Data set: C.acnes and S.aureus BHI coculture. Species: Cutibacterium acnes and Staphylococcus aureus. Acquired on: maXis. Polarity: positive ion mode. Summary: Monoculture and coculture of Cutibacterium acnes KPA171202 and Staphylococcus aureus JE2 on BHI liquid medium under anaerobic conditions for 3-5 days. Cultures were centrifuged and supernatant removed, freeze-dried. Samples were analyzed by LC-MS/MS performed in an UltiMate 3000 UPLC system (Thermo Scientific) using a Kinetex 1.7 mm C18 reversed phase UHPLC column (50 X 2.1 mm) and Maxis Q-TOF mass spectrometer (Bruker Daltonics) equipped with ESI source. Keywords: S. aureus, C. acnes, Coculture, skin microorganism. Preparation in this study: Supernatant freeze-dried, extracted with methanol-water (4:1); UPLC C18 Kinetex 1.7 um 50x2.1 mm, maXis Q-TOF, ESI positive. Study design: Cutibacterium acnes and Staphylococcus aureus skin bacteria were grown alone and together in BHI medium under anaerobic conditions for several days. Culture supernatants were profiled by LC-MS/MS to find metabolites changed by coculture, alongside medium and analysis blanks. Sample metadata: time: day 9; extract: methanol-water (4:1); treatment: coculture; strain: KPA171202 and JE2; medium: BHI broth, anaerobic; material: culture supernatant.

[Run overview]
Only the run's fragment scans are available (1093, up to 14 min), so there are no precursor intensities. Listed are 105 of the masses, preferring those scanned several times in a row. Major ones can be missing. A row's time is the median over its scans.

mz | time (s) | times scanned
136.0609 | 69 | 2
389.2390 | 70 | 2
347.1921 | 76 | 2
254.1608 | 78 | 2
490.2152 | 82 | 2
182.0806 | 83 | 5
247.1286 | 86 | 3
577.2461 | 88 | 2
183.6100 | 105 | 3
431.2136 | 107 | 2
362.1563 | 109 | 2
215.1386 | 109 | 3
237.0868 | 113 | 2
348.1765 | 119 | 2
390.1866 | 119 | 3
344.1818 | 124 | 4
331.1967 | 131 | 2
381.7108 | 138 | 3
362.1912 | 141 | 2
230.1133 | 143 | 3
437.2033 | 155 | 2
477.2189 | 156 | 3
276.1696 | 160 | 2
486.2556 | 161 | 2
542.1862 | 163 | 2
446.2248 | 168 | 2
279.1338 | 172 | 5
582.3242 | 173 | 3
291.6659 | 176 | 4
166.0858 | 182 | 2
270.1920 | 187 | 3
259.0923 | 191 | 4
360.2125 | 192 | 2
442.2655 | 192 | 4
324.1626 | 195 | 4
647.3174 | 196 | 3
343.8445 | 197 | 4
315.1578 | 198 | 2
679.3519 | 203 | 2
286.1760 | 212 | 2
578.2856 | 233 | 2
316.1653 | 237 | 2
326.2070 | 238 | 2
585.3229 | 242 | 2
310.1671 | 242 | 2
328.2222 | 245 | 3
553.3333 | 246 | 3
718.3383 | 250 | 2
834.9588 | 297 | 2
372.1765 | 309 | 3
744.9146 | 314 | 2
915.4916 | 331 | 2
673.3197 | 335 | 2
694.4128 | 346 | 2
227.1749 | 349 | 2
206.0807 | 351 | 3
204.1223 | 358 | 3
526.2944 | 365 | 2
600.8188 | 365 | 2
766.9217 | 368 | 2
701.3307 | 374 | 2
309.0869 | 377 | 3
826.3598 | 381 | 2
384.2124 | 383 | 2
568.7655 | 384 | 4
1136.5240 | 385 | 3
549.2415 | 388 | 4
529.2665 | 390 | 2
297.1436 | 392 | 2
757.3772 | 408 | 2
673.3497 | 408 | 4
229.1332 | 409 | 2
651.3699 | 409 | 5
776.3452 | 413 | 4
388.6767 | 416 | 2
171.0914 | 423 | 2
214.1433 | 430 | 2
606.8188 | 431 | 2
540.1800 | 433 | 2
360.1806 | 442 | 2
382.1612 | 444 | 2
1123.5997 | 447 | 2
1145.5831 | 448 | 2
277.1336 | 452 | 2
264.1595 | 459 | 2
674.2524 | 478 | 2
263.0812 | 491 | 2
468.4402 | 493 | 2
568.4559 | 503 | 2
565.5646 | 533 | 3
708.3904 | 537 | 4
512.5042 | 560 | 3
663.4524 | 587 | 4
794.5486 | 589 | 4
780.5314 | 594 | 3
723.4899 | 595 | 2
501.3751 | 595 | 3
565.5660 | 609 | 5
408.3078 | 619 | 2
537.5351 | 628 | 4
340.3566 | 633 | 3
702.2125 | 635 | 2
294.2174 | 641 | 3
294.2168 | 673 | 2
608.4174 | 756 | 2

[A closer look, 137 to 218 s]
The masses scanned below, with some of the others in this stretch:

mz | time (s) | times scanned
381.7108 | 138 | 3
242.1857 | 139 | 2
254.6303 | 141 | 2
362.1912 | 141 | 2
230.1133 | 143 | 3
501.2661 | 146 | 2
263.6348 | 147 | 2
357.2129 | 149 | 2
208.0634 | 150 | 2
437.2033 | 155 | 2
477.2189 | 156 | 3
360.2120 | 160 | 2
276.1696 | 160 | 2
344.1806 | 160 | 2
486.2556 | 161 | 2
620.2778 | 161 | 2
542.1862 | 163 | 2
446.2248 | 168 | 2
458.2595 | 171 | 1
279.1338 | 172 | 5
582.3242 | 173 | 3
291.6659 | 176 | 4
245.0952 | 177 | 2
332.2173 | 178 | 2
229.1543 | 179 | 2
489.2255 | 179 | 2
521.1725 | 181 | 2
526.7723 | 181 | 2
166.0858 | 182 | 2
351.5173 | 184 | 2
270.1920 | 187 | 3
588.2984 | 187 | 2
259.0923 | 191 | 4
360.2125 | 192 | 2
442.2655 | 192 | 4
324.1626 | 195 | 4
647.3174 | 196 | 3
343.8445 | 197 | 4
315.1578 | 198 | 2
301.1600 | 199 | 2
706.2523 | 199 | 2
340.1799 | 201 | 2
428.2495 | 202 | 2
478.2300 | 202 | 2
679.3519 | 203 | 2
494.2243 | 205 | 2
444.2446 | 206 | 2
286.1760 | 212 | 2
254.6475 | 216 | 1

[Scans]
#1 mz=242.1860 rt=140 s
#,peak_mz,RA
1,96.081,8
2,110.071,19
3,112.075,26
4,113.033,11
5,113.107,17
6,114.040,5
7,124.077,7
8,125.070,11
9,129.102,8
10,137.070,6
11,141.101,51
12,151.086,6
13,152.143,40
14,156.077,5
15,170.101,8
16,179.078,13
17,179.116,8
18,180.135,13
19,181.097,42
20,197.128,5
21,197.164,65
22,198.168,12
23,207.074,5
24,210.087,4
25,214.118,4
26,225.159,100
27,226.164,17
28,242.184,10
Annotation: C12H24N3O2+; most likely C12H23N3O2 as [M+H]+. No structure assigned.
Annotated peaks:
- 96.081 = C6H10N+
- 110.071 = C5H8N3+
- 112.075 = C6H10NO+
- 113.107 = C6H13N2+
- 125.070 = C6H9N2O+
- 129.102 = C6H13N2O+
- 141.101 = C7H13N2O+
- 152.143 = C10H18N+ loss of C2H6N2O2
- 156.077 = C6H10N3O2+ loss of C6H14
- 197.128 = C10H17N2O2+ loss of C2H7N
- 197.164 = C11H21N2O+ loss of CH3NO
- 225.159 = C12H21N2O2+ loss of NH3
- 242.184 = C12H24N3O2+ precursor
Structure candidates for C12H23N3O2 [M+H]+, most likely first:
- 3-(4-aminobutyl)-6-(2-methylpropyl)piperazine-2,5-dione, CC(C)CC1NC(=O)C(CCCCN)NC1=O: 0.25
- 3-(4-aminobutyl)-6-[(2S)-butan-2-yl]piperazine-2,5-dione, CCC(C)C1NC(=O)C(CCCCN)NC1=O (in silico): 0.06
- none of these: 0.69

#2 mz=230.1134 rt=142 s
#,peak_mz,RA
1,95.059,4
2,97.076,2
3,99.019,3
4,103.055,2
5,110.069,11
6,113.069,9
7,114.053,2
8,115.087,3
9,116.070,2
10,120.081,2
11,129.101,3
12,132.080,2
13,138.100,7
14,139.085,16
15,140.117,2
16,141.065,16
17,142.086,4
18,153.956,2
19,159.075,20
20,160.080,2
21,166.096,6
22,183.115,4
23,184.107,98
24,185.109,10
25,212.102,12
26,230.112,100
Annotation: C9H16N3O4+; most likely C9H15N3O4 as [M+H]+. No structure assigned. Class: Carboxylic acids and derivatives.
Annotated peaks:
- 95.059 = C5H7N2+
- 139.085 = C7H11N2O+ loss of C2H5NO3
- 141.065 = C6H9N2O2+ loss of C3H7NO2
- 159.075 = C6H11N2O3+ loss of C3H5NO
- 166.096 = C8H12N3O+ loss of CH2O2 + H2O
- 184.107 = C8H14N3O2+ loss of CH2O2
- 212.102 = C9H14N3O3+ loss of H2O
- 230.112 = C9H16N3O4+ precursor

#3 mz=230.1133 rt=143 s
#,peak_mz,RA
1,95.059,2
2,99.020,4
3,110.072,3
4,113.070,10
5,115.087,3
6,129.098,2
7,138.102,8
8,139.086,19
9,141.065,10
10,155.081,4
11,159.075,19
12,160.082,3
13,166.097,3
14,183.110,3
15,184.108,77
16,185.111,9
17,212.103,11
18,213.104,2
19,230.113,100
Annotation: C9H16N3O4+; most likely C9H15N3O4 as [M+H]+. No structure assigned. Class: Carboxylic acids and derivatives.
Annotated peaks:
- 113.070 = C5H9N2O+
- 115.087 = C5H11N2O+
- 138.102 = C7H12N3+ loss of C2H4O4
- 139.086 = C7H11N2O+ loss of C2H5NO3
- 141.065 = C6H9N2O2+ loss of C3H7NO2
- 155.081 = C7H11N2O2+ loss of C2H5NO2
- 159.075 = C6H11N2O3+ loss of C3H5NO
- 166.097 = C8H12N3O+ loss of CH2O2 + H2O
- 184.108 = C8H14N3O2+ loss of CH2O2
- 212.103 = C9H14N3O3+ loss of H2O
- 230.113 = C9H16N3O4+ precursor

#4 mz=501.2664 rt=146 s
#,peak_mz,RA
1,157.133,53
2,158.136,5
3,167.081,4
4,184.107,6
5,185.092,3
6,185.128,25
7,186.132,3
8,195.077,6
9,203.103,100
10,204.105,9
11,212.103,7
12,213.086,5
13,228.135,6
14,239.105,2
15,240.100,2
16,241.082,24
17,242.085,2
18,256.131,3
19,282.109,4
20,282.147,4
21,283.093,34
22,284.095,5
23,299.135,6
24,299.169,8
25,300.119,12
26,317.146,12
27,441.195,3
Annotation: C21H37N6O8+; most likely C21H36N6O8 as [M+H]+. No structure assigned. Class: Polypeptides.
Annotated peaks:
- 157.133 = C8H17N2O+
- 184.107 = C8H14N3O2+
- 185.128 = C9H17N2O2+
- 282.147 = C18H20NO2+
- 300.119 = C14H20O7+•
Structure candidates for C21H36N6O8 [M+H]+, most likely first:
- CC(C)CC(NC(=O)C(C)N)C(=O)NC(CC(N)=O)C(=O)N1CCCC1C(=O)NC(CO)C(=O)O (in silico): 0.07
- CCC(C)C(NC(=O)C(C)N)C(=O)NC(CC(N)=O)C(=O)N1CCCC1C(=O)NC(CO)C(=O)O (in silico): 0.04
- none of these: 0.89

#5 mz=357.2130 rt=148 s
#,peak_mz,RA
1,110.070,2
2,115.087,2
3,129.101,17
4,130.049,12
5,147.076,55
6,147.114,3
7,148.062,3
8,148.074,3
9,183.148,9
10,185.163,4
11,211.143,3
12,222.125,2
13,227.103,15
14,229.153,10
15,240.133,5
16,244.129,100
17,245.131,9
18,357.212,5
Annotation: C16H29N4O5+; most likely C16H28N4O5 as [M+H]+. No structure assigned.
Annotated peaks:
- 129.101 = C6H13N2O+
- 130.049 = C5H8NO3+
- 147.076 = C5H11N2O3+
- 183.148 = C10H19N2O+
- 185.163 = C10H21N2O+
- 227.103 = C10H15N2O4+
- 240.133 = C11H18N3O3+
- 244.129 = C10H18N3O4+
- 357.212 = C16H29N4O5+ precursor
Structure candidates for C16H28N4O5 [M+H]+, most likely first:
- Ile-Pro-Gln, CCC(C)C(N)C(=O)N1CCCC1C(=O)NC(CCC(N)=O)C(=O)O: 0.23
- Leu-Pro-Gln, CC(C)CC(N)C(=O)N1CCCC1C(=O)NC(CCC(N)=O)C(=O)O: 0.11
- none of these: 0.66

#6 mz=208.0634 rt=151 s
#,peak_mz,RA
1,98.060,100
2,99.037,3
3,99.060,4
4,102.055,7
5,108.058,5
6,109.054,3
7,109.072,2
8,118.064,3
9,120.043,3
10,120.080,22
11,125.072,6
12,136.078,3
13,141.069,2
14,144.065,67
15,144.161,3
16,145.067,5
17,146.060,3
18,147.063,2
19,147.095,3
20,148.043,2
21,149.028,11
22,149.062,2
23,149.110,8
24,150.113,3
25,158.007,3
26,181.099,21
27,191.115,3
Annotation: C7H14NO4S+; most likely C7H13NO4S as [M+H]+. No structure assigned. Class: Carboxylic acids and derivatives.
Annotated peaks:
- 98.060 = C5H8NO+
- 102.055 = C4H8NO2+
- 144.065 = C6H10NO3+ loss of CH4OS
Structure candidates for C7H13NO4S [M+H]+, most likely first:
- N-Acetylmethionine sulfoxide, CC(=O)NC(CCS(C)=O)C(=O)O: 0.40
- none of these: 0.60

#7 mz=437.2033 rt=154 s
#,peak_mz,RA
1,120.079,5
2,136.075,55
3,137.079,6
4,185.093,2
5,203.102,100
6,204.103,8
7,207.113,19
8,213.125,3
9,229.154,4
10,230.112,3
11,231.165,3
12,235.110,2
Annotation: C20H29N4O7+; most likely C20H28N4O7 as [M+H]+. No structure assigned. Class: Polypeptides.
Annotated peaks:
- 136.075 = C8H10NO+
- 203.102 = C8H15N2O4+
- 229.154 = C11H21N2O3+
Structure candidates for C20H28N4O7 [M+H]+, most likely first:
- CC(N)C(=O)NC(Cc1ccc(O)cc1)C(=O)N1CCCC1C(=O)NC(CO)C(=O)O (in silico): 0.21
- none of these: 0.79

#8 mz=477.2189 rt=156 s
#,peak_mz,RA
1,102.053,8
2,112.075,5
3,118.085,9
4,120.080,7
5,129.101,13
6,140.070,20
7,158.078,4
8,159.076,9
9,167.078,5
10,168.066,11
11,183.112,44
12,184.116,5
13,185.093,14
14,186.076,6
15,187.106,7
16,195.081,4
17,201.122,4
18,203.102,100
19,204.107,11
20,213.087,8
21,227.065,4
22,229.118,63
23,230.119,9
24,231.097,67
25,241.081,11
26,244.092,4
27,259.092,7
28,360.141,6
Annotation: C19H33N4O10+; most likely C19H32N4O10 as [M+H]+. No structure assigned. Class: Polypeptides.
Annotated peaks:
- 112.075 = C6H10NO+
- 118.085 = C5H12NO2+
- 120.080 = C8H10N+
- 140.070 = C7H10NO2+
- 159.076 = C6H11N2O3+
- 183.112 = C9H15N2O2+
- 186.076 = C8H12NO4+
- 201.122 = C9H17N2O3+
- 203.102 = C8H15N2O4+
- 227.065 = C9H11N2O5+
- 229.118 = C10H17N2O4+
- 231.097 = C9H15N2O5+
- 241.081 = C10H13N2O5+
- 244.092 = C9H14N3O5+
- 259.092 = C10H15N2O6+
Structure candidates for C19H32N4O10 [M+H]+, most likely first:
- CC(C)C(NC(=O)C(CCC(=O)O)NC(=O)C(CCC(=O)O)NC(=O)C(N)C(C)O)C(=O)O (in silico): 0.14
- none of these: 0.86

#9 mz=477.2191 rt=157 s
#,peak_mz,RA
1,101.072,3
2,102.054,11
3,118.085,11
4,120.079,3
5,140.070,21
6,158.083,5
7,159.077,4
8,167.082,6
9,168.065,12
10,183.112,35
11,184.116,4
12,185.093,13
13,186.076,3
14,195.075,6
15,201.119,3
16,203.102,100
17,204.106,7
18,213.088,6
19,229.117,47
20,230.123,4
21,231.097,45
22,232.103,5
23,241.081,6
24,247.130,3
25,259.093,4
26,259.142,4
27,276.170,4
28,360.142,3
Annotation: C19H33N4O10+; most likely C19H32N4O10 as [M+H]+. No structure assigned. Class: Polypeptides.
Annotated peaks:
- 102.054 = C4H8NO2+
- 118.085 = C5H12NO2+
- 140.070 = C7H10NO2+
- 168.065 = C8H10NO3+
- 183.112 = C9H15N2O2+
- 185.093 = C11H11N3+•
- 195.075 = C9H11N2O3+
- 203.102 = C8H15N2O4+
- 229.117 = C10H17N2O4+
- 231.097 = C9H15N2O5+
- 241.081 = C10H13N2O5+
- 276.170 = C15H22N3O2+
Structure candidates for C19H32N4O10 [M+H]+, most likely first:
- CC(C)C(NC(=O)C(CCC(=O)O)NC(=O)C(CCC(=O)O)NC(=O)C(N)C(C)O)C(=O)O (in silico): 0.14
- none of these: 0.86

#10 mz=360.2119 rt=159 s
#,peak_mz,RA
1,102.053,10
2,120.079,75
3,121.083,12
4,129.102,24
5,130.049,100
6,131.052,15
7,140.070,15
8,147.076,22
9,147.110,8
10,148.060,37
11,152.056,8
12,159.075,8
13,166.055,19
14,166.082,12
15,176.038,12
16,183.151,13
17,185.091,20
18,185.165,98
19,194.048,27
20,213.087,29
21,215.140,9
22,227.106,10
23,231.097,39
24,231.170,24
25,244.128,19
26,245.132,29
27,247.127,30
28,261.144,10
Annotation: C16H30N3O6+; most likely C16H29N3O6 as [M+H]+. No structure assigned.
Annotated peaks:
- 129.102 = C6H13N2O+
- 130.049 = C5H8NO3+
- 140.070 = C7H10NO2+
- 147.076 = C5H11N2O3+
- 148.060 = C5H10NO4+
- 159.075 = C6H11N2O3+
- 166.082 = C4H12N3O4+
- 185.091 = C8H13N2O3+
- 185.165 = C10H21N2O+
- 213.087 = C9H13N2O4+
- 227.106 = C15H15O2+
- 231.097 = C9H15N2O5+
- 231.170 = C11H23N2O3+
- 244.128 = C10H18N3O4+
- 261.144 = C11H21N2O5+ loss of C5H9NO

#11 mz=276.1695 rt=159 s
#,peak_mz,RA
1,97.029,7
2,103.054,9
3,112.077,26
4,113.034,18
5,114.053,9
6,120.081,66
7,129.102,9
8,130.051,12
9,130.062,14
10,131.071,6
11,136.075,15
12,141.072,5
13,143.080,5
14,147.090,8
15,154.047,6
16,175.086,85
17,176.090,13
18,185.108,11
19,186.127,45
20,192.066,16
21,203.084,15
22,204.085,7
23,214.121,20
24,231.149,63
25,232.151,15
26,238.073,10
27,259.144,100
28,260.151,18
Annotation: Ion formula C15H22N3O2+; adduct and structure open. Class: Carboxylic acids and derivatives.
Annotated peaks:
- 103.054 = C8H7+
- 113.034 = C4H5N2O2+
- 120.081 = C8H10N+
- 129.102 = C6H13N2O+
- 130.051 = C8H6N2+•
- 136.075 = C8H10NO+
- 143.080 = C6H11N2O2+
- 147.090 = C9H11N2+
- 175.086 = C10H11N2O+
- 186.127 = C13H16N+ loss of C2H6N2O2
- 214.121 = C14H16NO+ loss of CH6N2O
- 231.149 = C14H19N2O+ loss of CH3NO
- 259.144 = C15H19N2O2+ loss of NH3
- 260.151 = C15H20N2O2+•
Structure candidates for C15H21N3O2 [M+H]+, most likely first:
- 3-(4-aminobutyl)-6-benzylpiperazine-2,5-dione, NCCCCC1NC(=O)C(Cc2ccccc2)NC1=O: 0.17
- CC(C)(N)CC1NC(=O)C(Cc2ccccc2)NC1=O (in silico): 0.03
- none of these: 0.80

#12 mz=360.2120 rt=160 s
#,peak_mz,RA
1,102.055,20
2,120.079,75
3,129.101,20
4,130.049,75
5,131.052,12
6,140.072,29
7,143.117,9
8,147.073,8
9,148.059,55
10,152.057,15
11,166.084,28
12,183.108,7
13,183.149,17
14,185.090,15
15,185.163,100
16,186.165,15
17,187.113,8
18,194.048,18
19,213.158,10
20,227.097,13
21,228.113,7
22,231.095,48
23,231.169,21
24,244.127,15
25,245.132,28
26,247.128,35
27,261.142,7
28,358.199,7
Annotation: C16H30N3O6+; most likely C16H29N3O6 as [M+H]+. No structure assigned.
Annotated peaks:
- 102.055 = C4H8NO2+
- 129.101 = C6H13N2O+
- 130.049 = C5H8NO3+
- 143.117 = C7H15N2O+
- 148.059 = C5H10NO4+
- 152.057 = C7H8N2O2+•
- 183.149 = C10H19N2O+
- 185.090 = C8H13N2O3+
- 185.163 = C10H21N2O+
- 213.158 = C11H21N2O2+
- 231.095 = C9H15N2O5+
- 231.169 = C11H23N2O3+
- 247.128 = C10H19N2O5+
- 261.142 = C11H21N2O5+ loss of C5H9NO

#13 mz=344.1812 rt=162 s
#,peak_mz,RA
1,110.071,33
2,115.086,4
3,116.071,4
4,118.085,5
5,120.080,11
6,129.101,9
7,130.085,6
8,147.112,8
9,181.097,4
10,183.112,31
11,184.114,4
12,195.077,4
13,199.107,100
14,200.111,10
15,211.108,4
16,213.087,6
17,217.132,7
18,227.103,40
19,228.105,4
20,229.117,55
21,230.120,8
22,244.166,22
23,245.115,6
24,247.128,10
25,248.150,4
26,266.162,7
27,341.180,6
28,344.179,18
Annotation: C15H26N3O6+; most likely C15H25N3O6 as [M+H]+. No structure assigned. Class: Carboxylic acids and derivatives.
Annotated peaks:
- 110.071 = C5H8N3+
- 115.086 = C5H11N2O+
- 116.071 = C5H10NO2+
- 118.085 = C5H12NO2+
- 120.080 = C8H10N+
- 129.101 = C6H13N2O+
- 130.085 = C6H12NO2+
- 147.112 = C6H15N2O2+
- 183.112 = C9H15N2O2+
- 199.107 = C9H15N2O3+
- 213.087 = C9H13N2O4+
- 217.132 = C13H17N2O+
- 227.103 = C10H15N2O4+
- 229.117 = C10H17N2O4+
- 247.128 = C10H19N2O5+ loss of C5H7NO
- 344.179 = C15H26N3O6+ precursor

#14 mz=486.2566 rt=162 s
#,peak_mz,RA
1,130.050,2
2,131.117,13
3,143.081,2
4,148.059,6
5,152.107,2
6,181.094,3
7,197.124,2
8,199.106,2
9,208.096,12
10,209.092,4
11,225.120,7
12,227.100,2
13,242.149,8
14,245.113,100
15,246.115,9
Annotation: Ion formula C21H36N5O8+; adduct and structure open.
Annotated peaks:
- 131.117 = C6H15N2O+
- 208.096 = C11H14NO3+
- 242.149 = C11H20N3O3+
- 245.113 = C10H17N2O5+

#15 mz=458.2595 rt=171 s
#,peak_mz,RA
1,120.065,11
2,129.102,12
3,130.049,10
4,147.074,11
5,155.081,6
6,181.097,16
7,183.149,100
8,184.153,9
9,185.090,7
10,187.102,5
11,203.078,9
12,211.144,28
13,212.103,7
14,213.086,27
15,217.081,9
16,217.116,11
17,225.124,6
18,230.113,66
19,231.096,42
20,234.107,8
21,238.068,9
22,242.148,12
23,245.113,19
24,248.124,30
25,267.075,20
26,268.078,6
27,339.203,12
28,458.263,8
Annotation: C20H36N5O7+; most likely C20H35N5O7 as [M+H]+. No structure assigned.
Annotated peaks:
- 120.065 = C4H10NO3+
- 129.102 = C6H13N2O+
- 130.049 = C5H8NO3+
- 155.081 = C7H11N2O2+
- 181.097 = C9H13N2O2+
- 183.149 = C10H19N2O+
- 211.144 = C11H19N2O2+
- 212.103 = C9H14N3O3+
- 213.086 = C9H13N2O4+
- 217.081 = C8H13N2O5+
- 217.116 = C9H17N2O4+
- 230.113 = C9H16N3O4+
- 231.096 = C9H15N2O5+
- 234.107 = C8H16N3O5+
- 242.148 = C11H20N3O3+
- 248.124 = C9H18N3O5+
- 458.263 = C20H36N5O7+ precursor

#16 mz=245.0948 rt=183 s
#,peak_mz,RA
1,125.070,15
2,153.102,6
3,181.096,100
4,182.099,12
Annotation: [M+H]+ of C10H16N2O3S; a weak lead is Cyclo(L-Pro-OMet), C[S+]([O-])CCC1NC(=O)C2CCCN2C1=O or something close to it. Class: Carboxylic acids and derivatives.
Annotated peaks:
- 125.070 = C6H9N2O+
- 153.102 = C8H13N2O+ loss of C2H4O2S
- 181.096 = C9H13N2O2+ loss of CH4OS

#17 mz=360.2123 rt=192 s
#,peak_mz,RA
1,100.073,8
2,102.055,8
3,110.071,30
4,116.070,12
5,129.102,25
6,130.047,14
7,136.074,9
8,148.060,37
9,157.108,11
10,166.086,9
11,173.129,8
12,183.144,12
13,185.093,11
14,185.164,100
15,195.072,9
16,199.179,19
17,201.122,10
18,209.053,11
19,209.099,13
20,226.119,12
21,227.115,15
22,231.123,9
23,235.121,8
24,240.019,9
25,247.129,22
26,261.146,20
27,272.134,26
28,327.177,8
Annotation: C16H30N3O6+; most likely C16H29N3O6 as [M+H]+. No structure assigned.
Annotated peaks:
- 102.055 = C4H8NO2+
- 110.071 = C5H8N3+
- 116.070 = C5H10NO2+
- 129.102 = C6H13N2O+
- 136.074 = C8H10NO+
- 148.060 = C5H10NO4+
- 166.086 = C9H12NO2+
- 185.093 = C11H11N3+•
- 185.164 = C10H21N2O+
- 199.179 = C11H23N2O+
- 201.122 = C9H17N2O3+
- 226.119 = C12H18O4+•
- 227.115 = C11H17NO4+•
- 247.129 = C10H19N2O5+
- 261.146 = C14H19N3O2+•
Structure candidates for C16H29N3O6 [M+H]+, most likely first:
- Leu-Val-Glu, CC(C)CC(N)C(=O)NC(C(=O)NC(CCC(=O)O)C(=O)O)C(C)C: 0.06
- Ile-Val-Glu, CCC(C)C(N)C(=O)NC(C(=O)NC(CCC(=O)O)C(=O)O)C(C)C: 0.04
- none of these: 0.90

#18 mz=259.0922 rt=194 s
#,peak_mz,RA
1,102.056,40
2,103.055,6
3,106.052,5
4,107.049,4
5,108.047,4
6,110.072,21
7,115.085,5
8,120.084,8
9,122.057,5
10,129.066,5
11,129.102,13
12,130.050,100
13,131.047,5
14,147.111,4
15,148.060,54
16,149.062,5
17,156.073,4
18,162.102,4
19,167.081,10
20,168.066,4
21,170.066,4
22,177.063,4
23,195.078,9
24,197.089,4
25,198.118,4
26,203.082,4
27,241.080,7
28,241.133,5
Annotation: Ion formula C10H15N2O6+; adduct and structure open. Class: Carboxylic acids and derivatives.
Annotated peaks:
- 107.049 = C7H7O+
- 115.085 = C5H11N2O+
- 129.102 = C6H13N2O+
- 130.050 = C5H8NO3+
- 148.060 = C5H10NO4+
- 167.081 = C8H11N2O2+ loss of C2H4O4

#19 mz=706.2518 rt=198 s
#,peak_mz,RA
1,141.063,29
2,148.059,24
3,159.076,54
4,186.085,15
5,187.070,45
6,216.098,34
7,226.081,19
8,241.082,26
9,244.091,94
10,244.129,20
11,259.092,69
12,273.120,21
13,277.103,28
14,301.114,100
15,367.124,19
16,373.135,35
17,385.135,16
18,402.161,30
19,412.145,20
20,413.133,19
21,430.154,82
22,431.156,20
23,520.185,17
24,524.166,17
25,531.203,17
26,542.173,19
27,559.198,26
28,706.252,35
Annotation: C26H40N7O16+; most likely C26H39N7O16 as [M+H]+. No structure assigned. Class: Polypeptides.
Annotated peaks:
- 148.059 = C5H10NO4+
- 159.076 = C6H11N2O3+
- 187.070 = C7H11N2O4+
- 216.098 = C9H10N7+
- 226.081 = C9H12N3O4+
- 244.091 = C9H14N3O5+
- 385.135 = C15H21N4O8+
- 402.161 = C15H24N5O8+
- 412.145 = C16H22N5O8+
- 413.133 = C9H25N4O14+
- 524.166 = C14H30N5O16+
- 706.252 = C26H40N7O16+ precursor

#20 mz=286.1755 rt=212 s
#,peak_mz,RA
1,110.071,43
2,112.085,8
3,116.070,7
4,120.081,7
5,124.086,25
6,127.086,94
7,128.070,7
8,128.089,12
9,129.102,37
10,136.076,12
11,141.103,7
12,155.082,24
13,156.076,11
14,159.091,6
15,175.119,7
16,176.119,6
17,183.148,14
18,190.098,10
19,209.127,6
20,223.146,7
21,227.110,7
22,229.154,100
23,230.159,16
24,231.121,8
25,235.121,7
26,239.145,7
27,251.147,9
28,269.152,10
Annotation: C13H24N3O4+; most likely C13H23N3O4 as [M+H]+. No structure assigned.
Annotated peaks:
- 110.071 = C5H8N3+
- 116.070 = C5H10NO2+
- 120.081 = C8H10N+
- 124.086 = C6H10N3+
- 127.086 = C6H11N2O+
- 128.070 = C6H10NO2+
- 129.102 = C6H13N2O+
- 156.076 = C6H10N3O2+
- 159.091 = C10H11N2+
- 183.148 = C10H19N2O+
- 209.127 = C11H17N2O2+ loss of C2H7NO2
- 229.154 = C11H21N2O3+ loss of C2H3NO
Structure candidates for C13H23N3O4 [M+H]+, most likely first:
- Gly-Pro-Ile, CCC(C)C(NC(=O)C1CCCN1C(=O)CN)C(=O)O: 0.14
- Gly-Pro-Leu, CC(C)CC(NC(=O)C1CCCN1C(=O)CN)C(=O)O: 0.08
- none of these: 0.78

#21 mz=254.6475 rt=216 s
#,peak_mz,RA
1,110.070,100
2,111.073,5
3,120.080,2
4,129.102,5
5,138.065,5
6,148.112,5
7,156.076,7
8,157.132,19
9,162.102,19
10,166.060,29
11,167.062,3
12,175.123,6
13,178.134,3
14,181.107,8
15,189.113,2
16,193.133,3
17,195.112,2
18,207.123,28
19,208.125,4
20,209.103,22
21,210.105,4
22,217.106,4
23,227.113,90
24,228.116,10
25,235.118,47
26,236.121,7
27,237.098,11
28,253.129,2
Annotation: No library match. No confident formula.

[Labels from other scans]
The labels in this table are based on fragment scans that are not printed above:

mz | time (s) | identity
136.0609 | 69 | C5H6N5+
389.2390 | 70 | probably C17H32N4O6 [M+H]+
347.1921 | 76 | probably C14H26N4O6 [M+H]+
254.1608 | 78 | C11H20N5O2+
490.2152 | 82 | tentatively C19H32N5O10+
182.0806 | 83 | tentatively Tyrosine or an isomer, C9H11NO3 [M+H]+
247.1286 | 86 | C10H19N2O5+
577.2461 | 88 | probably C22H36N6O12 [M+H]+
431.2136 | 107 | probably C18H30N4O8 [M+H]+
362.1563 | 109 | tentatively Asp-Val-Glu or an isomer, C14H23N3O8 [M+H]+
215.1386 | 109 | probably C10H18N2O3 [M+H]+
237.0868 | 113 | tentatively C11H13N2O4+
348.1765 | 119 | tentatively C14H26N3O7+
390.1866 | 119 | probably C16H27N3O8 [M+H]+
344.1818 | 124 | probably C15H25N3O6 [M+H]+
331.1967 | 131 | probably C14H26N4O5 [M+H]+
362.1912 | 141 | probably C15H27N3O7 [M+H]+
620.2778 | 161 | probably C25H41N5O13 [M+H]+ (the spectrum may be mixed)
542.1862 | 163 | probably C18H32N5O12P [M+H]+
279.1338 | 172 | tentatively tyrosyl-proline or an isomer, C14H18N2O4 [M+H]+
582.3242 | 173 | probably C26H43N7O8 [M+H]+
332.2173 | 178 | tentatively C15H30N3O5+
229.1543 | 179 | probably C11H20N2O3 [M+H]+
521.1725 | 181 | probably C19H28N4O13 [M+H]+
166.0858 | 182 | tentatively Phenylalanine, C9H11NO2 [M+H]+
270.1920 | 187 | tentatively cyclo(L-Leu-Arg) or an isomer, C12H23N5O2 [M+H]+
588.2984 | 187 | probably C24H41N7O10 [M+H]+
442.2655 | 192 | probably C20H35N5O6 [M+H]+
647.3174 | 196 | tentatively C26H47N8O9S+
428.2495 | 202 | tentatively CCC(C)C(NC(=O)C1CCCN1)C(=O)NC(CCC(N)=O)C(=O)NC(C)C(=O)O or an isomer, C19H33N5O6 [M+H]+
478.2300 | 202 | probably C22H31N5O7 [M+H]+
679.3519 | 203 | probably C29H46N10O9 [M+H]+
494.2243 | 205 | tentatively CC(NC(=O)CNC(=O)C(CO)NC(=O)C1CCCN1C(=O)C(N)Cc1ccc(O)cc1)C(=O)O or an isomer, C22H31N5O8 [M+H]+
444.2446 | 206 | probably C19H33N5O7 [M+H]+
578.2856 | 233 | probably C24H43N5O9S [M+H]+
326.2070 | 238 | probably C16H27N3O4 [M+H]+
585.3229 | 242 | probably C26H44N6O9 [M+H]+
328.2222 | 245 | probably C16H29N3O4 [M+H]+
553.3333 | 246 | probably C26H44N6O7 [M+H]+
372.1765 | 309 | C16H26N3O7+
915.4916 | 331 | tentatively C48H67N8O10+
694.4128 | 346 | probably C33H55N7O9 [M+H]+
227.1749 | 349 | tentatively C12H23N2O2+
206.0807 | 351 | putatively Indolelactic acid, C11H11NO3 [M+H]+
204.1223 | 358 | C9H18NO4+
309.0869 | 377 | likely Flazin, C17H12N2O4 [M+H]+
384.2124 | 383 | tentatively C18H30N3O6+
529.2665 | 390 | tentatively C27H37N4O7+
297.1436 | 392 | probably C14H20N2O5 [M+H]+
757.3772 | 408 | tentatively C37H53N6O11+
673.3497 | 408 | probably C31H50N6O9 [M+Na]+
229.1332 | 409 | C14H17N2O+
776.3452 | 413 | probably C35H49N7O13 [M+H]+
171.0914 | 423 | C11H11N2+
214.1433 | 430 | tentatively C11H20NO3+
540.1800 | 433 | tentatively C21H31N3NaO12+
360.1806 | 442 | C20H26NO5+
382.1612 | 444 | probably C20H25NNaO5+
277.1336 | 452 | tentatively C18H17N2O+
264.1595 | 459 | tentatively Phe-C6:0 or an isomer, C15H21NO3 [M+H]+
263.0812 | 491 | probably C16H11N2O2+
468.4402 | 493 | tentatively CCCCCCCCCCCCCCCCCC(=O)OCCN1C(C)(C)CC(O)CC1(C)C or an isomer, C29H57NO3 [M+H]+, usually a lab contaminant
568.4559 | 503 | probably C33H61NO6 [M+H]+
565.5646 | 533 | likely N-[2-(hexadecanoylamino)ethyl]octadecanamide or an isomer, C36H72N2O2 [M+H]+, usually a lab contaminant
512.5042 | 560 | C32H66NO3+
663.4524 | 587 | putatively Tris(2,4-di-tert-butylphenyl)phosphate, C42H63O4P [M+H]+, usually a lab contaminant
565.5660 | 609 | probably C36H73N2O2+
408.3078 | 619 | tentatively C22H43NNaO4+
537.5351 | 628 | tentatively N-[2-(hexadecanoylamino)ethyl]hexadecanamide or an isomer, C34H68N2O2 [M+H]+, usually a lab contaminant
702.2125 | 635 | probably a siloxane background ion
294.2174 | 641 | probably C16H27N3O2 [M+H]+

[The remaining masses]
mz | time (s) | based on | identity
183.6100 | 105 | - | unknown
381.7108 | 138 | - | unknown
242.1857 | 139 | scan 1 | probably C12H23N3O2 [M+H]+
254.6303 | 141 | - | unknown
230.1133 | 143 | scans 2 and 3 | probably C9H15N3O4 [M+H]+
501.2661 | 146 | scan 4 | probably C21H36N6O8 [M+H]+
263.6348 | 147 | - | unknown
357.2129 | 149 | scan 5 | probably C16H28N4O5 [M+H]+
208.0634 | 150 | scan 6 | probably C7H13NO4S [M+H]+
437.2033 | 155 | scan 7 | probably C20H28N4O7 [M+H]+
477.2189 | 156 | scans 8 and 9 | probably C19H32N4O10 [M+H]+
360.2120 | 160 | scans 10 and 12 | probably C16H29N3O6 [M+H]+
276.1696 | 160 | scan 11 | C15H22N3O2+
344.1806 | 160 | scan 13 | probably C15H25N3O6 [M+H]+
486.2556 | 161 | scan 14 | C21H36N5O8+
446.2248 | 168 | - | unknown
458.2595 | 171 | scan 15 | probably C20H35N5O7 [M+H]+
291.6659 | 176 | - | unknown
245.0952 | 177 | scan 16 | tentatively Cyclo(L-Pro-OMet) or an isomer, C10H16N2O3S [M+H]+
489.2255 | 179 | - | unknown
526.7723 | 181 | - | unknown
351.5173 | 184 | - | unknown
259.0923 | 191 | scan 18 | C10H15N2O6+
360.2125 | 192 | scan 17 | probably C16H29N3O6 [M+H]+
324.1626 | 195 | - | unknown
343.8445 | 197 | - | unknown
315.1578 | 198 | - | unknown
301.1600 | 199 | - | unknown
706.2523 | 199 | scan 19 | probably C26H39N7O16 [M+H]+
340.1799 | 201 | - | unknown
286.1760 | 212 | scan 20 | probably C13H23N3O4 [M+H]+
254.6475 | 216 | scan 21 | unknown
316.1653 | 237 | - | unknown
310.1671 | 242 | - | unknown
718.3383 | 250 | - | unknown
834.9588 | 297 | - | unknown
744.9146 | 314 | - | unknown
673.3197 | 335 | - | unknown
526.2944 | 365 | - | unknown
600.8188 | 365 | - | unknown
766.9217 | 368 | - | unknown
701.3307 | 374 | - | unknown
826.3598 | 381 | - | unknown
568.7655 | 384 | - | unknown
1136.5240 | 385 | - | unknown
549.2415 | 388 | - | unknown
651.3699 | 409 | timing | probably [M+H]+ of the molecule that gives 673.3497 (C31H50N6O9)
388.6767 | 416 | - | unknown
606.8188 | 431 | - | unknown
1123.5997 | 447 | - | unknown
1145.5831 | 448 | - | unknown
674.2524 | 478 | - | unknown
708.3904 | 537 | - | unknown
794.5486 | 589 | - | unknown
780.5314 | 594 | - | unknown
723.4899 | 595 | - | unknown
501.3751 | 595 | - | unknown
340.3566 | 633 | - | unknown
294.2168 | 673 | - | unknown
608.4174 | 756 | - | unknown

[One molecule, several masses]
- At 408 s, 2 masses probably come from one molecule, C31H50N6O9: 673.3497 [M+Na]+ and 651.3699 [M+H]+.